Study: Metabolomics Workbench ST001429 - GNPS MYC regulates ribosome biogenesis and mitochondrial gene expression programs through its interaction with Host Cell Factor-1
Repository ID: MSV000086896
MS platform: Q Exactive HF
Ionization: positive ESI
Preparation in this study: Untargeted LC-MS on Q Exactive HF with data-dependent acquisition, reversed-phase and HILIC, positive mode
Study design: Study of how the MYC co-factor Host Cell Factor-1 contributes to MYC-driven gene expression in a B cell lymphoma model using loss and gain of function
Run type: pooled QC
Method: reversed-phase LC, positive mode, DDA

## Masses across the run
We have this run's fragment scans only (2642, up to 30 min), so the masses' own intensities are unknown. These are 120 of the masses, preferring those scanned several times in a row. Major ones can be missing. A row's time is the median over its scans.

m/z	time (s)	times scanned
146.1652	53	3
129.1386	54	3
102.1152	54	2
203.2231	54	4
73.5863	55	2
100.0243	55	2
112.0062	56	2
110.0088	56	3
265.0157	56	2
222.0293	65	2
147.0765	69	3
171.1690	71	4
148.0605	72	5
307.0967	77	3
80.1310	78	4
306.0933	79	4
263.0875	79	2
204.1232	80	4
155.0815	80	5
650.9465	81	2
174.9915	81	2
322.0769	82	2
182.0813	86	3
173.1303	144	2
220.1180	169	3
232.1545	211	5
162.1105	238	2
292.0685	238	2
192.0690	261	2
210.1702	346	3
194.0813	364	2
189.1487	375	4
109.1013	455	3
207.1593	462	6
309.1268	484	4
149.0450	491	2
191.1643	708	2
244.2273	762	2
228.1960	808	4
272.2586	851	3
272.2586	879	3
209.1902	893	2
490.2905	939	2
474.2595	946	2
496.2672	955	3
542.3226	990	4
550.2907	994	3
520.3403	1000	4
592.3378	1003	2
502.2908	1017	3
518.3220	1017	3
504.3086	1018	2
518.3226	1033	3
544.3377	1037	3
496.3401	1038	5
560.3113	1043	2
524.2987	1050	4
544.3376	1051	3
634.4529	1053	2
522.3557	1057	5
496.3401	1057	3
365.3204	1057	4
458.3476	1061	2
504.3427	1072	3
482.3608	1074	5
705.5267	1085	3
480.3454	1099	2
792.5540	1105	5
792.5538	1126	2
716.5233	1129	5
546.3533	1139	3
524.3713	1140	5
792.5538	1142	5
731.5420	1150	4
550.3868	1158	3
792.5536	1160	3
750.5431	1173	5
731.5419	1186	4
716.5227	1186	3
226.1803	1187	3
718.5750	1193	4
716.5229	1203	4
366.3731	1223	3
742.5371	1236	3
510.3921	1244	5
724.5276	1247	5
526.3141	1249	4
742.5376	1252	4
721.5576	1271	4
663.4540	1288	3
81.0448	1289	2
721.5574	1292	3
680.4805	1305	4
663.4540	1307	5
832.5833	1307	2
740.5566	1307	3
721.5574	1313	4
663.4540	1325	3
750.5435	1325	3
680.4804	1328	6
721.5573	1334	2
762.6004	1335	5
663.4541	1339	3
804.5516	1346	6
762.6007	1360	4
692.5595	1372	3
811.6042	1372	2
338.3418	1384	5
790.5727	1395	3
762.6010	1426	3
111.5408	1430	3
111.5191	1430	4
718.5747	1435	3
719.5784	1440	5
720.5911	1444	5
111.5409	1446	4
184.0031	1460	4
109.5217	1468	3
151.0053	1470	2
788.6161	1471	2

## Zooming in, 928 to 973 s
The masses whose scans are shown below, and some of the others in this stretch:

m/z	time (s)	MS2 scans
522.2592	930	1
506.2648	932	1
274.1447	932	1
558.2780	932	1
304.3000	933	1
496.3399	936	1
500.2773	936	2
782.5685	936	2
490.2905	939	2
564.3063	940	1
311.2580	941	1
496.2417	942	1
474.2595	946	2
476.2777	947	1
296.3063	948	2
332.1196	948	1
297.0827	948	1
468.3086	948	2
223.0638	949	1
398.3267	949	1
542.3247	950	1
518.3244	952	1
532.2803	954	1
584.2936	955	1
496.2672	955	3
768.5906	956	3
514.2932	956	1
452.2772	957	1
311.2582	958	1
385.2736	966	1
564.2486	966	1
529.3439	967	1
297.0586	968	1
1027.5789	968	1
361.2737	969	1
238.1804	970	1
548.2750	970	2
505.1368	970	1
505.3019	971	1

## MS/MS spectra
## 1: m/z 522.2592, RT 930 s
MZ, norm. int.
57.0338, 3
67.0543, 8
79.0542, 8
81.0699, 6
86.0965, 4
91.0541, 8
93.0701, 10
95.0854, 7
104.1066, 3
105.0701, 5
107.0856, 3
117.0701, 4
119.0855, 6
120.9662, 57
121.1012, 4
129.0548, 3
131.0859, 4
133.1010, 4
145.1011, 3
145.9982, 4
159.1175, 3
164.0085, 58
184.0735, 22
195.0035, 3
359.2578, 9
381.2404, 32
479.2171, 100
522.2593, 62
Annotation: The ion is C25H42NNaO7P+. Likely class: Glycerophospholipids.
Assigned peaks:
  m/z 67.0543 C5H7+
  m/z 79.0542 C6H7+
  m/z 81.0699 C6H9+
  m/z 86.0965 C5H12N+
  m/z 91.0541 C7H7+
  m/z 93.0701 C7H9+
  m/z 95.0854 C7H11+
  m/z 105.0701 C8H9+
  m/z 119.0855 C9H11+
  m/z 131.0859 C10H11+
  m/z 164.0085 C2H8NNaO4P+
  m/z 359.2578 C23H35O3+
  m/z 479.2171 C23H37NaO7P+
  m/z 522.2593 C25H42NNaO7P+ (precursor)

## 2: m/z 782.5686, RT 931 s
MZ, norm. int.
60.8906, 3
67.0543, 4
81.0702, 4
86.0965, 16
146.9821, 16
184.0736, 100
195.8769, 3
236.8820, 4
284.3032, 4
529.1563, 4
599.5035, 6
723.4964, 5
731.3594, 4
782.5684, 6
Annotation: The ion is C42H82NNaO8P+.
Assigned peaks:
  m/z 86.0965 C5H12N+
  m/z 146.9821 C2H5NaO4P+
  m/z 599.5035 C39H67O4+
  m/z 782.5684 C42H82NNaO8P+ (precursor)

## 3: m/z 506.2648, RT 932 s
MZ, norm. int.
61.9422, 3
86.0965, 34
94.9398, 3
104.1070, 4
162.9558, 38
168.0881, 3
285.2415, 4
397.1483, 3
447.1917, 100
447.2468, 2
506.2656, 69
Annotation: Likely formula C22H46NO7P ([M+K]+, ion C22H46KNO7P+).
Assigned peaks:
  m/z 86.0965 C5H12N+
  m/z 104.1070 C5H14NO+
  m/z 162.9558 C2H5KO4P+
  m/z 447.1917 C19H37KO7P+
  m/z 506.2656 C22H46KNO7P+ (precursor)

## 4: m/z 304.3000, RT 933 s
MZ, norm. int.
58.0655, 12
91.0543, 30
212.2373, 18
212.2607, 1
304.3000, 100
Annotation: Benzododecinium, CCCCCCCCCCCC[N+](C)(C)Cc1ccccc1 or a close isomer (C21H38N, [M]+).
Assigned peaks:
  m/z 58.0655 C3H8N+
  m/z 91.0543 C7H7+
  m/z 212.2373 C14H30N+
  m/z 304.3000 C21H38N+ (precursor)

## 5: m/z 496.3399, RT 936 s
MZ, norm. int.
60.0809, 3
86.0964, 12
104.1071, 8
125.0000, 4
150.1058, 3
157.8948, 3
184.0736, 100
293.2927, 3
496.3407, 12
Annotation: lysophosphatidylcholine; LPC 16:0; C24H50NO7P; [M+H]+. Branching and the place of the chain on the backbone are not determined.
Assigned peaks:
  m/z 86.0964 C5H12N+
  m/z 104.1071 C5H14NO+
  m/z 125.0000 C2H6O4P+
  m/z 184.0736 C5H15NO4P+
  m/z 496.3407 C24H51NO7P+ (precursor)

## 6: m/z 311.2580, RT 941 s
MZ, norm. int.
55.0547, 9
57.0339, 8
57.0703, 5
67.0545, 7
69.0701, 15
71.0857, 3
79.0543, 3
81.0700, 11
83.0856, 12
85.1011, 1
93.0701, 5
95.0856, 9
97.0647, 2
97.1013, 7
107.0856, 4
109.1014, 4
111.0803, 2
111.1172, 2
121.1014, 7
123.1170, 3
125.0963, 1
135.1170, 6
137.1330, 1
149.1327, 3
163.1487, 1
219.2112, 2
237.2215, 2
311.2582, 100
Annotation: The ion is C19H35O3+.
Assigned peaks:
  m/z 55.0547 C4H7+
  m/z 57.0339 C3H5O+
  m/z 57.0703 C4H9+
  m/z 67.0545 C5H7+
  m/z 69.0701 C5H9+
  m/z 71.0857 C5H11+
  m/z 79.0543 C6H7+
  m/z 81.0700 C6H9+
  m/z 83.0856 C6H11+
  m/z 85.1011 C6H13+
  m/z 93.0701 C7H9+
  m/z 95.0856 C7H11+
  m/z 97.0647 C6H9O+
  m/z 97.1013 C7H13+
  m/z 107.0856 C8H11+
  m/z 109.1014 C8H13+
  m/z 111.0803 C7H11O+
  m/z 111.1172 C8H15+
  m/z 121.1014 C9H13+
  m/z 123.1170 C9H15+
  m/z 125.0963 C8H13O+
  m/z 135.1170 C10H15+
  m/z 137.1330 C10H17+
  m/z 149.1327 C11H17+
  m/z 163.1487 C12H19+
  m/z 219.2112 C16H27+
  m/z 237.2215 C16H29O+
  m/z 311.2582 C19H35O3+ (precursor)

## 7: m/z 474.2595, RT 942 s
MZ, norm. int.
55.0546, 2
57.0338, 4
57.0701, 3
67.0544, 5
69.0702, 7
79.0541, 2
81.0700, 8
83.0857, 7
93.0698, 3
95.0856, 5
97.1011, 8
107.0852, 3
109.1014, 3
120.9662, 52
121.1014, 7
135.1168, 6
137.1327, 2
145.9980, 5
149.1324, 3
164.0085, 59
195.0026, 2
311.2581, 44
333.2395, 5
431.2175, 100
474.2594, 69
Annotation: Likely formula C21H42NO7P ([M+Na]+, ion C21H42NNaO7P+). Likely class: Glycerophospholipids.
Assigned peaks:
  m/z 57.0338 C3H5O+
  m/z 67.0544 C5H7+
  m/z 69.0702 C5H9+
  m/z 81.0700 C6H9+
  m/z 83.0857 C6H11+
  m/z 95.0856 C7H11+
  m/z 97.1011 C7H13+
  m/z 121.1014 C9H13+
  m/z 135.1168 C10H15+
  m/z 145.9980 C2H6NNaO3P+
  m/z 164.0085 C2H8NNaO4P+
  m/z 311.2581 C19H35O3+
  m/z 333.2395 C19H34NaO3+
  m/z 431.2175 C19H37NaO7P+
  m/z 474.2594 C21H42NNaO7P+ (precursor)

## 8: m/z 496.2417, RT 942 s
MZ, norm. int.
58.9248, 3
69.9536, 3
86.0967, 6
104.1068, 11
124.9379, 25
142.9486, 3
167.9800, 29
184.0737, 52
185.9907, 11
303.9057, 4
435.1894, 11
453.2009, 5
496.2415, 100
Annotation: Comes out with scan 7, and together they fit one molecule, C21H42NO7P, as [M+Na]+ there and [M+2Na-H]+ here. From this scan alone: By mass alone: 104.1068 C5H14NO+, 86.0967 C5H12N+. Formula: undetermined. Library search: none.

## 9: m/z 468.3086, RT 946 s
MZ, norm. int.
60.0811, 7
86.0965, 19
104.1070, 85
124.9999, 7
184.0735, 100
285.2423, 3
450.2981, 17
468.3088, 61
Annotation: LPC 14:0, C22H46NO7P, [M+H]+; lysophosphatidylcholine by its class-specific fragments.
Assigned peaks:
  m/z 60.0811 C3H10N+
  m/z 86.0965 C5H12N+
  m/z 104.1070 C5H14NO+
  m/z 124.9999 C2H6O4P+
  m/z 184.0735 C5H15NO4P+
  m/z 450.2981 C22H45NO6P+
  m/z 468.3088 C22H47NO7P+ (precursor)

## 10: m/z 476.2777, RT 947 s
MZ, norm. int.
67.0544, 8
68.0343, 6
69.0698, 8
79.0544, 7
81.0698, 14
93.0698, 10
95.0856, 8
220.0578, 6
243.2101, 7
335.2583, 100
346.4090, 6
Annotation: lysophosphatidylethanolamine; LPE 18:3; C23H42NO7P; [M+H]+.
Assigned peaks:
  m/z 67.0544 C5H7+
  m/z 69.0698 C5H9+
  m/z 79.0544 C6H7+
  m/z 81.0698 C6H9+
  m/z 93.0698 C7H9+
  m/z 95.0856 C7H11+
  m/z 220.0578 C4H15NO7P+
  m/z 243.2101 C18H27+
  m/z 335.2583 C21H35O3+

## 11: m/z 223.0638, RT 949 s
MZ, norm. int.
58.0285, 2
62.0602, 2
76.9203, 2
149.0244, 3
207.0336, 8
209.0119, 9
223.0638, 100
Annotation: By mass alone: 58.0285 C2H4NO+. Formula: undetermined. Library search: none.

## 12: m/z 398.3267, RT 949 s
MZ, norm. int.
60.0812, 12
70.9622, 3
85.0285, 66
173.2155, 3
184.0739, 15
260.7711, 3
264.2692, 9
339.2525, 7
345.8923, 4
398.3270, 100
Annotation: CAR 16:1, C23H43NO4, [M+H]+; acylcarnitine by its class-specific fragments. The chain is known only by its carbons and double bonds.
Assigned peaks:
  m/z 60.0812 C3H10N+
  m/z 85.0285 C4H5O2+
  m/z 264.2692 C18H34N+
  m/z 339.2525 C20H35O4+
  m/z 398.3270 C23H44NO4+ (precursor)

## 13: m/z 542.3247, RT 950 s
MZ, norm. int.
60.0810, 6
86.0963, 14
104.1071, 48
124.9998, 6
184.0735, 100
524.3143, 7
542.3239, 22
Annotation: Lipid: LPC 20:5 (C28H48NO7P, [M+H]+).
Assigned peaks:
  m/z 60.0810 C3H10N+
  m/z 86.0963 C5H12N+
  m/z 104.1071 C5H14NO+
  m/z 124.9998 C2H6O4P+
  m/z 184.0735 C5H15NO4P+
  m/z 524.3143 C28H47NO6P+
  m/z 542.3239 C28H49NO7P+ (precursor)

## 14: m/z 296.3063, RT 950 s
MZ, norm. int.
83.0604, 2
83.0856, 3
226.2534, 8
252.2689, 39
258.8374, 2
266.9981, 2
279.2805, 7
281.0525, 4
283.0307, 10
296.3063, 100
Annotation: Likely formula C18H37N3 ([M+H]+, ion C18H38N3+).
Assigned peaks:
  m/z 83.0604 C4H7N2+
  m/z 83.0856 C6H11+
  m/z 226.2534 C15H32N+
  m/z 252.2689 C17H34N+
  m/z 279.2805 C18H35N2+
  m/z 296.3063 C18H38N3+ (precursor)

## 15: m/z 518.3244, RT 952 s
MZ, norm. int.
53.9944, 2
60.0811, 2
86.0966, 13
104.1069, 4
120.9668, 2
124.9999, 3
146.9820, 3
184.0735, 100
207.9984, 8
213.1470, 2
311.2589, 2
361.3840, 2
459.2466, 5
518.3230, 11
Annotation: Likely formula C26H48NO7P ([M+H]+, ion C26H49NO7P+).
Assigned peaks:
  m/z 86.0966 C5H12N+
  m/z 104.1069 C5H14NO+
  m/z 184.0735 C5H15NO4P+
  m/z 518.3230 C26H49NO7P+ (precursor)

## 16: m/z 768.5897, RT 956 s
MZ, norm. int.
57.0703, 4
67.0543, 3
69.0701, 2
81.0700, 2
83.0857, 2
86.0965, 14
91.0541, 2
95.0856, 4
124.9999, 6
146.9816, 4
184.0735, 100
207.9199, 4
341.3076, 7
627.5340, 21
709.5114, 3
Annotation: Best ion formula, uncertain: C44H83NO7P+.
Assigned peaks:
  m/z 86.0965 C5H12N+
  m/z 124.9999 C2H6O4P+
  m/z 184.0735 C5H15NO4P+
  m/z 627.5340 C41H71O4+

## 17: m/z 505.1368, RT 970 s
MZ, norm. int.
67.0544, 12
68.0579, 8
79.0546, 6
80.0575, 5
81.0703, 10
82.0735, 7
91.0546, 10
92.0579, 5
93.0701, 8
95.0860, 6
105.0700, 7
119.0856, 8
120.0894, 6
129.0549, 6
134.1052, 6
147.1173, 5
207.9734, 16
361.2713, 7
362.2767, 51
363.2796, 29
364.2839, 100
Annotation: By mass alone: 129.0549 C6H9O3+, 119.0856 C9H11+, 105.0700 C8H9+, 95.0860 C7H11+, 93.0701 C7H9+, 91.0546 C7H7+, 81.0703 C6H9+, 79.0546 C6H7+, 67.0544 C5H7+. Formula: undetermined. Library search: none.

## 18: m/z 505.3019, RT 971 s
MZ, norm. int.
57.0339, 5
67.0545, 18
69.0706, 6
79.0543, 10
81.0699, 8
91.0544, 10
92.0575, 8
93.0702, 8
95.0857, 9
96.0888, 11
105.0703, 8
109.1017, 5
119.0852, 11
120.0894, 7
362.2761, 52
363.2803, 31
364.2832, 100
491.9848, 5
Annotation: Neutral losses: C2H8NO4P to 364.2832. By mass alone: 119.0852 C9H11+, 105.0703 C8H9+, 95.0857 C7H11+, 93.0702 C7H9+, 91.0544 C7H7+, 81.0699 C6H9+, 79.0543 C6H7+, 67.0545 C5H7+, 57.0339 C3H5O+. Formula: undetermined. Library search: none.

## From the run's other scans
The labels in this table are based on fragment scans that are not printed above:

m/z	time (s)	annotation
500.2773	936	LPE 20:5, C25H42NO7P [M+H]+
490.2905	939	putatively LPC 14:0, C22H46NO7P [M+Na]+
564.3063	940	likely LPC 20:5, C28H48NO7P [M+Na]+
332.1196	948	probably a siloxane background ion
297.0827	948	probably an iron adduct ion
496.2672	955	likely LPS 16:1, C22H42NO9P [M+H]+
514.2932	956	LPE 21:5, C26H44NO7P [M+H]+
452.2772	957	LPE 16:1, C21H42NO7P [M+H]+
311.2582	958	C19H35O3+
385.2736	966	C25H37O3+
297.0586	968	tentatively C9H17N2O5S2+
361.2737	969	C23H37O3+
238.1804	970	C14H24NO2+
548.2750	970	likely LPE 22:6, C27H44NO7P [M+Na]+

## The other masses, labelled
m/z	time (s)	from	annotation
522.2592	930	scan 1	C25H42NNaO7P+
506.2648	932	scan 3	probably C22H46NO7P [M+K]+
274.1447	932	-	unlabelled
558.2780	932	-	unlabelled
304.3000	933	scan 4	Benzododecinium or an isomer, C21H38N [M]+, usually a lab contaminant
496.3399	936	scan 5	LPC 16:0, C24H50NO7P [M+H]+
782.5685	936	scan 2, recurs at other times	C42H82NNaO8P+ (perhaps background, or a peak's tail)
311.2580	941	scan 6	C19H35O3+
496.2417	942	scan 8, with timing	probably [M+2Na-H]+ of the molecule that gives 474.2595 (C21H42NO7P)
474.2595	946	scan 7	probably C21H42NO7P [M+Na]+
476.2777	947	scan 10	LPE 18:3, C23H42NO7P [M+H]+
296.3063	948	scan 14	probably C18H37N3 [M+H]+
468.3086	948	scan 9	LPC 14:0, C22H46NO7P [M+H]+
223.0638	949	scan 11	unlabelled
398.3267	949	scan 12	CAR 16:1, C23H43NO4 [M+H]+
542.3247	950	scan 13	LPC 20:5, C28H48NO7P [M+H]+
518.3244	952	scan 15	probably C26H48NO7P [M+H]+
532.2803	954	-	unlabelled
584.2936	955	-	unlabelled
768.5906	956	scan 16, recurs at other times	tentatively C44H83NO7P+ (perhaps background, or a peak's tail)
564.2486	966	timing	probably [M+K]+ of the molecule that gives 548.2750 (likely LPE 22:6)
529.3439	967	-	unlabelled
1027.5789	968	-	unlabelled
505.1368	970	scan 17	unlabelled
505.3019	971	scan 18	unlabelled

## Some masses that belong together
- At 946 s, 2 masses probably come from one molecule, C21H42NO7P: 474.2595 [M+Na]+ and 496.2417 [M+2Na-H]+.
- At 970 s, 2 masses probably come from one molecule, likely LPE 22:6 (C27H44NO7P): 548.2750 [M+Na]+ and 564.2486 [M+K]+.